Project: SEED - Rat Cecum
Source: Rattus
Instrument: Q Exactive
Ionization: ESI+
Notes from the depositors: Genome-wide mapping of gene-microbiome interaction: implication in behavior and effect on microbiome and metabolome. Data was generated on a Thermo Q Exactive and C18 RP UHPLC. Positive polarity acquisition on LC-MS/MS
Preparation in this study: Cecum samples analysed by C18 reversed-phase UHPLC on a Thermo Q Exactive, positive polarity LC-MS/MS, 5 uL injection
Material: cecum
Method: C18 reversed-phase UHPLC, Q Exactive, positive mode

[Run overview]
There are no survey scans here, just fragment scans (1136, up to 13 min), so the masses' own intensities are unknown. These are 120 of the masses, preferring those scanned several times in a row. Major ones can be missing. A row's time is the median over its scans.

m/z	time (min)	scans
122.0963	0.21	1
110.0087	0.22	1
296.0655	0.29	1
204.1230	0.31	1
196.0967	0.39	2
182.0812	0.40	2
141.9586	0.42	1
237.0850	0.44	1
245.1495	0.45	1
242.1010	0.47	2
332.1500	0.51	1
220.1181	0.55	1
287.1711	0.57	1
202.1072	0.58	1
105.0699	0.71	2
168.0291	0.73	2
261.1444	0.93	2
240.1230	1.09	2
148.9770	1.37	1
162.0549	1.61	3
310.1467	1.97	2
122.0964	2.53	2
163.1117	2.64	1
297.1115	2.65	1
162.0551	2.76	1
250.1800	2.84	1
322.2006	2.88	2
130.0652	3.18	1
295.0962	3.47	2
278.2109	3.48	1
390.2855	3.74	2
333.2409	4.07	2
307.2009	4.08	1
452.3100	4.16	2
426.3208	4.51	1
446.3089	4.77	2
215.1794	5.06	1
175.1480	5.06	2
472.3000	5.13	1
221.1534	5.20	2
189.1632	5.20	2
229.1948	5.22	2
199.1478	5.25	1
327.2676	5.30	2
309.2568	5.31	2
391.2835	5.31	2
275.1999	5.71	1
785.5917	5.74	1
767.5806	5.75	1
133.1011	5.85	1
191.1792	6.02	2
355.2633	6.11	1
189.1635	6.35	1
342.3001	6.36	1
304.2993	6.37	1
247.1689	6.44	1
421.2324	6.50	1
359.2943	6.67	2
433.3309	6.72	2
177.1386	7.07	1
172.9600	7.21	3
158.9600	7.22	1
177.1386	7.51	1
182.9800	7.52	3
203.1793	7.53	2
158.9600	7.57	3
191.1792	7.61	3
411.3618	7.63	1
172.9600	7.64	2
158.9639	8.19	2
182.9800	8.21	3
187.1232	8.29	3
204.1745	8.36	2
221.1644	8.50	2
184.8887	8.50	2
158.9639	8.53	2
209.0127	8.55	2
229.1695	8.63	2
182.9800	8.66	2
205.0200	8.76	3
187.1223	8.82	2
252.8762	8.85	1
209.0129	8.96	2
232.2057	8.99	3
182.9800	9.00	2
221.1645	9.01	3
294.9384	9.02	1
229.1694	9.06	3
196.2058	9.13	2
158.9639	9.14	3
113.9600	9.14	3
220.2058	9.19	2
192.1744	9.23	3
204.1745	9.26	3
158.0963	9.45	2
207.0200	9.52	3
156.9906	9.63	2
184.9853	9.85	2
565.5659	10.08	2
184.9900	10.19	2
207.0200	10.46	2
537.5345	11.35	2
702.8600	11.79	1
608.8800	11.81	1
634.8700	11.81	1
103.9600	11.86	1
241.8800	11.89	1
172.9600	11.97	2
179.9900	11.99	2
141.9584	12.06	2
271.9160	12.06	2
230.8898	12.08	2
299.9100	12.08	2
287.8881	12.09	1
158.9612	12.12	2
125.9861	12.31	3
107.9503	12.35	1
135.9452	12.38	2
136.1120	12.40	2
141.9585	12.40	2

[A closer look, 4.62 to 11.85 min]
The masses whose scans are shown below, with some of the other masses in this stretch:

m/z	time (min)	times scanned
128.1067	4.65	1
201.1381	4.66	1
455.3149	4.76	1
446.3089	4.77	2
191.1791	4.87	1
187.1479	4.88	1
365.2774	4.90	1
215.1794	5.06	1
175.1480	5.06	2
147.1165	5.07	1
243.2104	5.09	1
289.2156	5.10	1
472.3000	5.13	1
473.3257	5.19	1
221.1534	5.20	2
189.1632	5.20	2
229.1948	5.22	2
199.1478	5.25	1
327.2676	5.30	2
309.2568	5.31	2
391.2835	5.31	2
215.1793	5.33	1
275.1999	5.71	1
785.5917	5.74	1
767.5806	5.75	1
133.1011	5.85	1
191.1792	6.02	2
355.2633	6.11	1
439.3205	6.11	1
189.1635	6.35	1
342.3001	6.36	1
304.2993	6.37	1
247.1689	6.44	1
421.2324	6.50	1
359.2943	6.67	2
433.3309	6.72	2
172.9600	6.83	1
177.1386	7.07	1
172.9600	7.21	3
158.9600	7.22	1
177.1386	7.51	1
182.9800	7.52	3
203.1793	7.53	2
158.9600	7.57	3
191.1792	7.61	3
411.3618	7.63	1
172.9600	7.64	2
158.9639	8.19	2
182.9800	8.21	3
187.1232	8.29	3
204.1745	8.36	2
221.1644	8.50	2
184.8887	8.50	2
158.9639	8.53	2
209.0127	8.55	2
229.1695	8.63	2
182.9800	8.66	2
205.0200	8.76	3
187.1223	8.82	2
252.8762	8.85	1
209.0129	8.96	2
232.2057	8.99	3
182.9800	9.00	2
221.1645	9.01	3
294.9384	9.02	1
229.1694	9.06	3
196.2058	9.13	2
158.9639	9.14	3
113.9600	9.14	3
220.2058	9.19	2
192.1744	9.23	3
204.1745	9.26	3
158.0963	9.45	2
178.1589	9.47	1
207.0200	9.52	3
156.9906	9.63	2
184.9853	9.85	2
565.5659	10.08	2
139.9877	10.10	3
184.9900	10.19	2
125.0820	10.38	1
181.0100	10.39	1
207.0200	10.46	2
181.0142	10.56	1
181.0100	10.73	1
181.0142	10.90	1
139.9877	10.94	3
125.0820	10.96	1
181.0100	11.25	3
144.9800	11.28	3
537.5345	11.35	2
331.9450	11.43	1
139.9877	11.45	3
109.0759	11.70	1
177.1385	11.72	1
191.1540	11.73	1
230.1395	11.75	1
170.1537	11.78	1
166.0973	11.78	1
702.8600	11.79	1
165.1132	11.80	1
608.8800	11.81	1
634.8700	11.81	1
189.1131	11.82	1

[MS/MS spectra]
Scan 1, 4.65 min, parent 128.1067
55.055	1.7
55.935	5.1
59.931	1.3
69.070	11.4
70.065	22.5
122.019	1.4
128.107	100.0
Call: Ion formula C7H14NO+; adduct and structure open. Confidence 0.99.
Peak formulas, by exact mass:
128.107 C7H14NO+ (precursor)
70.065 C4H8N+
69.070 C5H9+
55.055 C4H7+

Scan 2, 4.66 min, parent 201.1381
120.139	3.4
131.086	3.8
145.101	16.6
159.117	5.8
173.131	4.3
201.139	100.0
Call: Ion formula C13H17N2+; adduct and structure open. Confidence 0.94.
Peak formulas, by exact mass:
201.139 C13H17N2+ (precursor)
159.117 C12H15+
145.101 C11H13+
131.086 C10H11+
Ranked candidates for C13H16N2 [M+H]+:
tetrahydrozoline, c1ccc2c(c1)CCCC2C1=NCCN1, p=0.13
none of these, p=0.87

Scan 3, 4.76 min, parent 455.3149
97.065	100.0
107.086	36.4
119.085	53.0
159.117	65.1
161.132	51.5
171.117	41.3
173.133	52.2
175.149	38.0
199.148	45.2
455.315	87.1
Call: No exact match. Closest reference: enoxolone, CC1(C(=O)O)CCC2(C)CCC3(C)C(=CC(=O)C4C5(C)CCC(O)C(C)(C)C5CCC43C)C2C1 ([M+H-H2O]+ 453.3363), shifted by +1.9793 (+O -CH2). Ion formula C29H43O4+. The formula is firmer than the structure.
Peak formulas, by exact mass:
455.315 C29H43O4+ (precursor)
199.148 C15H19+
175.149 C13H19+
173.133 C13H17+
171.117 C13H15+
161.132 C12H17+
159.117 C12H15+
119.085 C9H11+
107.086 C8H11+
97.065 C6H9O+

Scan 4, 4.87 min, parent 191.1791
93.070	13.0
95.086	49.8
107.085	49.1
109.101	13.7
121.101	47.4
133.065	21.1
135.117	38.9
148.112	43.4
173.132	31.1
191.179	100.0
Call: Ion formula C14H23+; adduct and structure open. Confidence 1.00.
Peak formulas, by exact mass:
191.179 C14H23+ (precursor)
135.117 C10H15+
121.101 C9H13+
109.101 C8H13+
107.085 C8H11+
95.086 C7H11+
93.070 C7H9+

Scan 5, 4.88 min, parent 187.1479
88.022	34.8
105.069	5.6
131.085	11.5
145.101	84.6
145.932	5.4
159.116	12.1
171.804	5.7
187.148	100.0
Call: Ion formula C14H19+; adduct and structure open. Confidence 1.00.
Peak formulas, by exact mass:
187.148 C14H19+ (precursor)
159.116 C12H15+
145.101 C11H13+
131.085 C10H11+
105.069 C8H9+

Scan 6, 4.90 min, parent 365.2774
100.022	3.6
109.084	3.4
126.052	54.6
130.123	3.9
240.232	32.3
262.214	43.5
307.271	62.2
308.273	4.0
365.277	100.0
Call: Lauramidopropyl betaine, CCCCCCCCCCCC(=O)NCCC[N+](C)(C)CC(=O)[O-] or a close isomer (C19H38N2O3, [M+Na]+). Confidence 0.94.
Peak formulas, by exact mass:
365.277 C19H38N2NaO3+ (precursor)
307.271 C17H36N2NaO+
262.214 C15H29NNaO+
240.232 C15H30NO+
130.123 C7H16NO+
126.052 C4H9NNaO2+

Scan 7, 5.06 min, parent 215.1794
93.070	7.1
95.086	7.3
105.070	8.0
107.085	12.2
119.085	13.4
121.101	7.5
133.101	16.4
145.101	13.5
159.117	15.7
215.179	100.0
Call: Ion formula C16H23+; adduct and structure open. Confidence 1.00.
Peak formulas, by exact mass:
215.179 C16H23+ (precursor)
159.117 C12H15+
145.101 C11H13+
133.101 C10H13+
121.101 C9H13+
119.085 C9H11+
107.085 C8H11+
105.070 C8H9+
95.086 C7H11+
93.070 C7H9+

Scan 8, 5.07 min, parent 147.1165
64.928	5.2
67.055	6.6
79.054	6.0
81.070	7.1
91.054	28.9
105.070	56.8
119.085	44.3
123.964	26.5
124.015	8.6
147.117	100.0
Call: Ion formula C11H15+; adduct and structure open. Confidence 1.00.
Peak formulas, by exact mass:
147.117 C11H15+ (precursor)
119.085 C9H11+
105.070 C8H9+
91.054 C7H7+
81.070 C6H9+
79.054 C6H7+
67.055 C5H7+

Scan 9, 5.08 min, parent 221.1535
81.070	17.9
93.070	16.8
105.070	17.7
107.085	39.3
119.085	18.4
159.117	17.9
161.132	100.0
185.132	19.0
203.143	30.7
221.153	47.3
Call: Ion formula C14H21O2+; adduct and structure open. Confidence 1.00.
Peak formulas, by exact mass:
221.153 C14H21O2+ (precursor)
203.143 C14H19O+
185.132 C14H17+
161.132 C12H17+
159.117 C12H15+
119.085 C9H11+
107.085 C8H11+
105.070 C8H9+
93.070 C7H9+
81.070 C6H9+

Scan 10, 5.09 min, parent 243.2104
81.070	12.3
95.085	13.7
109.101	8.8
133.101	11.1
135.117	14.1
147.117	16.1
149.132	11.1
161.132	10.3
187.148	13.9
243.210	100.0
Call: Ion formula C18H27+; adduct and structure open. Confidence 1.00.
Peak formulas, by exact mass:
243.210 C18H27+ (precursor)
187.148 C14H19+
161.132 C12H17+
149.132 C11H17+
147.117 C11H15+
135.117 C10H15+
133.101 C10H13+
109.101 C8H13+
95.085 C7H11+
81.070 C6H9+

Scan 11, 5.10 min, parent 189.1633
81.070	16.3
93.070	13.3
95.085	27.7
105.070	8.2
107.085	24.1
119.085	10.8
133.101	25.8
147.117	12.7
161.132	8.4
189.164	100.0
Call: Ion formula C14H21+; adduct and structure open. Confidence 1.00.
Peak formulas, by exact mass:
189.164 C14H21+ (precursor)
161.132 C12H17+
147.117 C11H15+
133.101 C10H13+
119.085 C9H11+
107.085 C8H11+
105.070 C8H9+
95.085 C7H11+
93.070 C7H9+
81.070 C6H9+

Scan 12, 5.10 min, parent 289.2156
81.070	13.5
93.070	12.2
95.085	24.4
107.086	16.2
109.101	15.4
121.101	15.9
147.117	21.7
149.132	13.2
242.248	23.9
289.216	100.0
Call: Ion formula C19H29O2+; adduct and structure open. Confidence 1.00.
Peak formulas, by exact mass:
289.216 C19H29O2+ (precursor)
149.132 C11H17+
147.117 C11H15+
121.101 C9H13+
109.101 C8H13+
107.086 C8H11+
95.085 C7H11+
93.070 C7H9+
81.070 C6H9+

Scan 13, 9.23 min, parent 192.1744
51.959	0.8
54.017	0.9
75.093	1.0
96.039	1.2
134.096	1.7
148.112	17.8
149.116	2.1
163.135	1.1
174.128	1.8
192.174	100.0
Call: Ion formula C13H22N+; adduct and structure open. Confidence 1.00.
Peak formulas, by exact mass:
192.174 C13H22N+ (precursor)
148.112 C10H14N+
134.096 C9H12N+

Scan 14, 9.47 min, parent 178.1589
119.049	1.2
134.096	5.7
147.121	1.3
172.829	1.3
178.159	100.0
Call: C12H20N+; most likely C12H19N as [M+H]+. No structure assigned. Confidence 0.94.
Peak formulas, by exact mass:
178.159 C12H20N+ (precursor)
134.096 C9H12N+

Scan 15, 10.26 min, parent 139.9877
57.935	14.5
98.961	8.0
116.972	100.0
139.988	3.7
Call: Reads as inorganic or metal-containing ion. Confidence 0.80.

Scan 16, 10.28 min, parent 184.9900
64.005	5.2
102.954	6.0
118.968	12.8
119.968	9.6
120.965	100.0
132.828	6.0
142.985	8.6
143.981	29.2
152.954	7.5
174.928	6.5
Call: Reads as inorganic or metal-containing ion. Confidence 0.80.

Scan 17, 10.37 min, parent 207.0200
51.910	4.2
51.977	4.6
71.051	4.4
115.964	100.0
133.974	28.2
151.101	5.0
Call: Reads as inorganic or metal-containing ion. Confidence 0.80.

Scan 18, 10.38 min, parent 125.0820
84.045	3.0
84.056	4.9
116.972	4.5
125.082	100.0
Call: Ion formula C5H9N4+; adduct and structure open. A better scan would help confirm this.

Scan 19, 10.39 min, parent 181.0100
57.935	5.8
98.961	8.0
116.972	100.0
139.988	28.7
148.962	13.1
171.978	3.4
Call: Reads as inorganic or metal-containing ion. Confidence 0.80.

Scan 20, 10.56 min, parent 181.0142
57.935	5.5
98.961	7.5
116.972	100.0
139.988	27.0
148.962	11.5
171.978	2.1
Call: Reads as inorganic or metal-containing ion. Confidence 0.80.

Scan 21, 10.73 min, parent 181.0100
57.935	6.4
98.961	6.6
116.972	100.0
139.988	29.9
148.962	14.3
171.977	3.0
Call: Reads as inorganic or metal-containing ion. Confidence 0.80.

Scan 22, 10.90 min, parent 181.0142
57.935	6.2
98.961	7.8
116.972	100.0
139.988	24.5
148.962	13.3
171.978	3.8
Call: Reads as inorganic or metal-containing ion. Confidence 0.80.

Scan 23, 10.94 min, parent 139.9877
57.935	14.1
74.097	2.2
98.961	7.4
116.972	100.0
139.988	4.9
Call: Reads as inorganic or metal-containing ion. Confidence 0.80.

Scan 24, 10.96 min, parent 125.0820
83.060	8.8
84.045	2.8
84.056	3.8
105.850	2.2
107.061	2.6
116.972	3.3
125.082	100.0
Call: Best ion formula, uncertain: C5H9N4+. Confidence 0.88.
Peak formulas, by exact mass:
125.082 C5H9N4+ (precursor)
84.056 C3H6N3+
83.060 C4H7N2+

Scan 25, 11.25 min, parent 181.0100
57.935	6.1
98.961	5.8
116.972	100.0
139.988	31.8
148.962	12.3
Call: Reads as inorganic or metal-containing ion. Confidence 0.80.

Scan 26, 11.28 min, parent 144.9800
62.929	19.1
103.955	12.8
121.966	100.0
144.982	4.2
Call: Reads as inorganic or metal-containing ion. A better scan would help confirm this. Confidence 0.78.

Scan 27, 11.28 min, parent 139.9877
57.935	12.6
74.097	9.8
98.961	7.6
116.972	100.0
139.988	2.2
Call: Reads as inorganic or metal-containing ion. Confidence 0.80.

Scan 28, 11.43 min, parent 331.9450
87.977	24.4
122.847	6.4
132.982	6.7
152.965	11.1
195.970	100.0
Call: Reads as inorganic or metal-containing ion. Confidence 0.80.

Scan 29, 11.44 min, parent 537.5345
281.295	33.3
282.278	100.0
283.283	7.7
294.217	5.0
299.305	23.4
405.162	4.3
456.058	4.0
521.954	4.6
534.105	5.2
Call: Ion formula C34H69N2O2+; adduct and structure open.

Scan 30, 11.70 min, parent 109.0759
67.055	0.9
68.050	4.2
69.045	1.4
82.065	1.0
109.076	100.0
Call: Ion formula C6H9N2+; adduct and structure open. Confidence 1.00.
Peak formulas, by exact mass:
109.076 C6H9N2+ (precursor)
82.065 C5H8N+
69.045 C3H5N2+
68.050 C4H6N+
67.055 C5H7+

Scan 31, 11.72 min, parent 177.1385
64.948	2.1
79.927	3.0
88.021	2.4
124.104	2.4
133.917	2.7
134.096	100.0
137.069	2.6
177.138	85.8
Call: C11H17N2+; most likely C11H16N2 as [M+H]+. No structure assigned. Confidence 0.95.
Peak formulas, by exact mass:
177.138 C11H17N2+ (precursor)
134.096 C9H12N+
Ranked candidates for C11H16N2 [M+H]+:
1-(3-Methylphenyl)piperazine, Cc1cccc(N2CCNCC2)c1, p=0.11
Ortho-Methylphenylpiperazine, Cc1ccccc1N1CCNCC1, p=0.04
none of these, p=0.85

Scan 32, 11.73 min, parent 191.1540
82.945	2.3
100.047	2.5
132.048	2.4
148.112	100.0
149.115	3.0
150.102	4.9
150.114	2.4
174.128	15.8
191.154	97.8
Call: C12H19N2+; most likely C12H18N2 as [M+H]+. No structure assigned. Confidence 0.96.
Peak formulas, by exact mass:
191.154 C12H19N2+ (precursor)
174.128 C12H16N+
148.112 C10H14N+

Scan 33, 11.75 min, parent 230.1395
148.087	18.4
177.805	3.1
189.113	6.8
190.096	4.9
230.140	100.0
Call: Ion formula C12H16N5+; adduct and structure open. Confidence 0.90.
Peak formulas, by exact mass:
230.140 C12H16N5+ (precursor)
189.113 C10H13N4+
148.087 C8H10N3+

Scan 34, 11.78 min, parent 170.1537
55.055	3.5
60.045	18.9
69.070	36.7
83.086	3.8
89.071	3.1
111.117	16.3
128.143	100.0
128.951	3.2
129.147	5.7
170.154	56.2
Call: Ion formula C10H20NO+; adduct and structure open. Confidence 1.00.
Peak formulas, by exact mass:
170.154 C10H20NO+ (precursor)
128.143 C8H18N+
111.117 C8H15+
69.070 C5H9+
60.045 C2H6NO+

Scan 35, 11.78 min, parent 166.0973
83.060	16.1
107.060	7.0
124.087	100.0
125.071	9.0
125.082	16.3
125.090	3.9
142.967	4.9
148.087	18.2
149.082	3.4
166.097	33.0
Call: C8H12N3O+; most likely C8H11N3O as [M+H]+. No structure assigned. Confidence 0.88.
Peak formulas, by exact mass:
166.097 C8H12N3O+ (precursor)
148.087 C8H10N3+
125.071 C6H9N2O+
124.087 C6H10N3+
107.060 C6H7N2+
83.060 C4H7N2+
Ranked candidates for C8H11N3O [M+H]+:
N-(2,5-dimethylpyrimidin-4-yl)acetamide, CC(=O)Nc1nc(C)ncc1C (in silico), p=0.09
CC(=O)Nc1cnc(C)nc1C (in silico), p=0.04
CC(=O)Nc1nc(C)cnc1C (in silico), p=0.04
none of these, p=0.83

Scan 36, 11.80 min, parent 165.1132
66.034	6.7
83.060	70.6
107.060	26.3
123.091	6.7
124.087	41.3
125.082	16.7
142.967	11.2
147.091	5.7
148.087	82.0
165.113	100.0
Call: Ion formula C8H13N4+; adduct and structure open. Confidence 1.00.
Peak formulas, by exact mass:
165.113 C8H13N4+ (precursor)
148.087 C8H10N3+
125.082 C5H9N4+
124.087 C6H10N3+
123.091 C7H11N2+
107.060 C6H7N2+
83.060 C4H7N2+
66.034 C4H4N+

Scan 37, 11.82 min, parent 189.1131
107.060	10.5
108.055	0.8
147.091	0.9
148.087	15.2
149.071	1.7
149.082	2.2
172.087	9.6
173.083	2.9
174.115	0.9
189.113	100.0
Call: Ion formula C10H13N4+; adduct and structure open. Confidence 1.00.
Peak formulas, by exact mass:
189.113 C10H13N4+ (precursor)
173.083 C9H9N4+
172.087 C10H10N3+
149.082 C7H9N4+
148.087 C8H10N3+
147.091 C9H11N2+
108.055 C5H6N3+
107.060 C6H7N2+

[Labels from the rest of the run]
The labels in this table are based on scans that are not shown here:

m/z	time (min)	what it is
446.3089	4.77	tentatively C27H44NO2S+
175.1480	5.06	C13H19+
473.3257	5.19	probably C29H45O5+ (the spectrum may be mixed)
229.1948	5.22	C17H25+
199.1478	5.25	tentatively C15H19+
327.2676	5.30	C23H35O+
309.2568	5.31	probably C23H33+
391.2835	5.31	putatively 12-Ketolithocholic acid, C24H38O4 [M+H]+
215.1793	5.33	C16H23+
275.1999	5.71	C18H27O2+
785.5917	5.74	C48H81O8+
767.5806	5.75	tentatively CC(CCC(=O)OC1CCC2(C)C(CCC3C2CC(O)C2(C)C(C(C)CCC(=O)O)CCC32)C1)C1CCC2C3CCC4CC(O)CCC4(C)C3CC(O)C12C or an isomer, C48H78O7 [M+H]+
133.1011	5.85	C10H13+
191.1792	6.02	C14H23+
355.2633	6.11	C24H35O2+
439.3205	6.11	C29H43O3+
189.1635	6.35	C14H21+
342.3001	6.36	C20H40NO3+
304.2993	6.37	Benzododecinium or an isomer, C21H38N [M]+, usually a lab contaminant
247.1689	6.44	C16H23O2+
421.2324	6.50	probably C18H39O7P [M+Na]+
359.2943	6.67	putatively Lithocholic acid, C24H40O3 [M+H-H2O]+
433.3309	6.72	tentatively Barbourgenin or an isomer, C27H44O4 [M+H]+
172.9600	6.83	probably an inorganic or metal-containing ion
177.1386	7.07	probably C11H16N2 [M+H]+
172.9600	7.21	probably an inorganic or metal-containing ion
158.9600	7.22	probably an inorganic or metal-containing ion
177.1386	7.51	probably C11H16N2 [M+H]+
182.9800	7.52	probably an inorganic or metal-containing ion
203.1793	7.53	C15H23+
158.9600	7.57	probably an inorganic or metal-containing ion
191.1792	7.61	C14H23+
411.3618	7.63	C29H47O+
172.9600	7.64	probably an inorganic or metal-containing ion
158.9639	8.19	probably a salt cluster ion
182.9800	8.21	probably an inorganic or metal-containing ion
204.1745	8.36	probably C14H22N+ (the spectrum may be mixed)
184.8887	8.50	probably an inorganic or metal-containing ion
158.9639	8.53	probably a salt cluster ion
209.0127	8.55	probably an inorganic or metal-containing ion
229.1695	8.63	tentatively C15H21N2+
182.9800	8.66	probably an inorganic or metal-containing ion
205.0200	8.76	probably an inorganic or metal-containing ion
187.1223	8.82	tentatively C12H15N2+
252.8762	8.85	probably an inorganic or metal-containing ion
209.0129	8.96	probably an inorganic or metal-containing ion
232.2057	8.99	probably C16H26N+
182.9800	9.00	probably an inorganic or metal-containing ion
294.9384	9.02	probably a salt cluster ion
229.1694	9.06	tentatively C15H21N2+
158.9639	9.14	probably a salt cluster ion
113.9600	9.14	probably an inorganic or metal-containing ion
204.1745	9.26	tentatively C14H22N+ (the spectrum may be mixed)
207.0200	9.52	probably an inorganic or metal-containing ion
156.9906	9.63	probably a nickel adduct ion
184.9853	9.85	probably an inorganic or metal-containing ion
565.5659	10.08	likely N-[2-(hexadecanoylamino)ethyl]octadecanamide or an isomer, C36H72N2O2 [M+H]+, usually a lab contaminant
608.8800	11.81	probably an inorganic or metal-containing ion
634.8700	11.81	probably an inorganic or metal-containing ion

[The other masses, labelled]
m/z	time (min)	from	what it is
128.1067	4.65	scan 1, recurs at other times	C7H14NO+ (perhaps background, or a peak's tail)
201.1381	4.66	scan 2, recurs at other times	C13H17N2+ (perhaps background, or a peak's tail)
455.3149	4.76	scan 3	C29H43O4+
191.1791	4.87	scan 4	C14H23+
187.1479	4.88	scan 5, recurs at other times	C14H19+ (perhaps background, or a peak's tail)
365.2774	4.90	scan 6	Lauramidopropyl betaine or an isomer, C19H38N2O3 [M+Na]+, usually a lab contaminant
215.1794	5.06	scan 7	C16H23+
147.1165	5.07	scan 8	C11H15+
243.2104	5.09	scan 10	C18H27+
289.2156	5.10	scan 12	C19H29O2+
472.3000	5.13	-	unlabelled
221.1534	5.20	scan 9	C14H21O2+
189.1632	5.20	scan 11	C14H21+
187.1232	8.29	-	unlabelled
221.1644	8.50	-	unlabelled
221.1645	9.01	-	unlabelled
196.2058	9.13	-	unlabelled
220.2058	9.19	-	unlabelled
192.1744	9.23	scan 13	C13H22N+
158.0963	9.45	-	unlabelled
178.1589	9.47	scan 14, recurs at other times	probably C12H19N [M+H]+ (perhaps background, or a peak's tail)
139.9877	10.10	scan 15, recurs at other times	probably an inorganic or metal-containing ion (perhaps background, or a peak's tail)
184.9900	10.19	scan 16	probably an inorganic or metal-containing ion
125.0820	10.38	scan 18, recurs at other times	probably C5H9N4+ (perhaps background, or a peak's tail)
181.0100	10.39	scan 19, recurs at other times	probably an inorganic or metal-containing ion (perhaps background, or a peak's tail)
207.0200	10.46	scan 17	probably an inorganic or metal-containing ion
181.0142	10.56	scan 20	probably an inorganic or metal-containing ion
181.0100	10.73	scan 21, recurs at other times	probably an inorganic or metal-containing ion (perhaps background, or a peak's tail)
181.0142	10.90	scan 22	probably an inorganic or metal-containing ion
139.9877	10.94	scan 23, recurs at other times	probably an inorganic or metal-containing ion (perhaps background, or a peak's tail)
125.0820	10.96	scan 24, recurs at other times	tentatively C5H9N4+ (perhaps background, or a peak's tail)
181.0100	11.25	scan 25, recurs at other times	probably an inorganic or metal-containing ion (perhaps background, or a peak's tail)
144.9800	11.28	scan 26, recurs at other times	probably an inorganic or metal-containing ion (perhaps background, or a peak's tail)
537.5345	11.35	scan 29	probably C34H69N2O2+
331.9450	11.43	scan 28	probably an inorganic or metal-containing ion
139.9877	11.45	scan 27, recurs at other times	probably an inorganic or metal-containing ion (perhaps background, or a peak's tail)
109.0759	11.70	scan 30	C6H9N2+
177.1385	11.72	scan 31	probably C11H16N2 [M+H]+
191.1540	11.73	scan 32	probably C12H18N2 [M+H]+
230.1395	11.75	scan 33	C12H16N5+
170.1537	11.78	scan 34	C10H20NO+
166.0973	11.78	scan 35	probably C8H11N3O [M+H]+
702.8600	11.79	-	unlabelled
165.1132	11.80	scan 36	C8H13N4+
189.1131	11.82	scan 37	C10H13N4+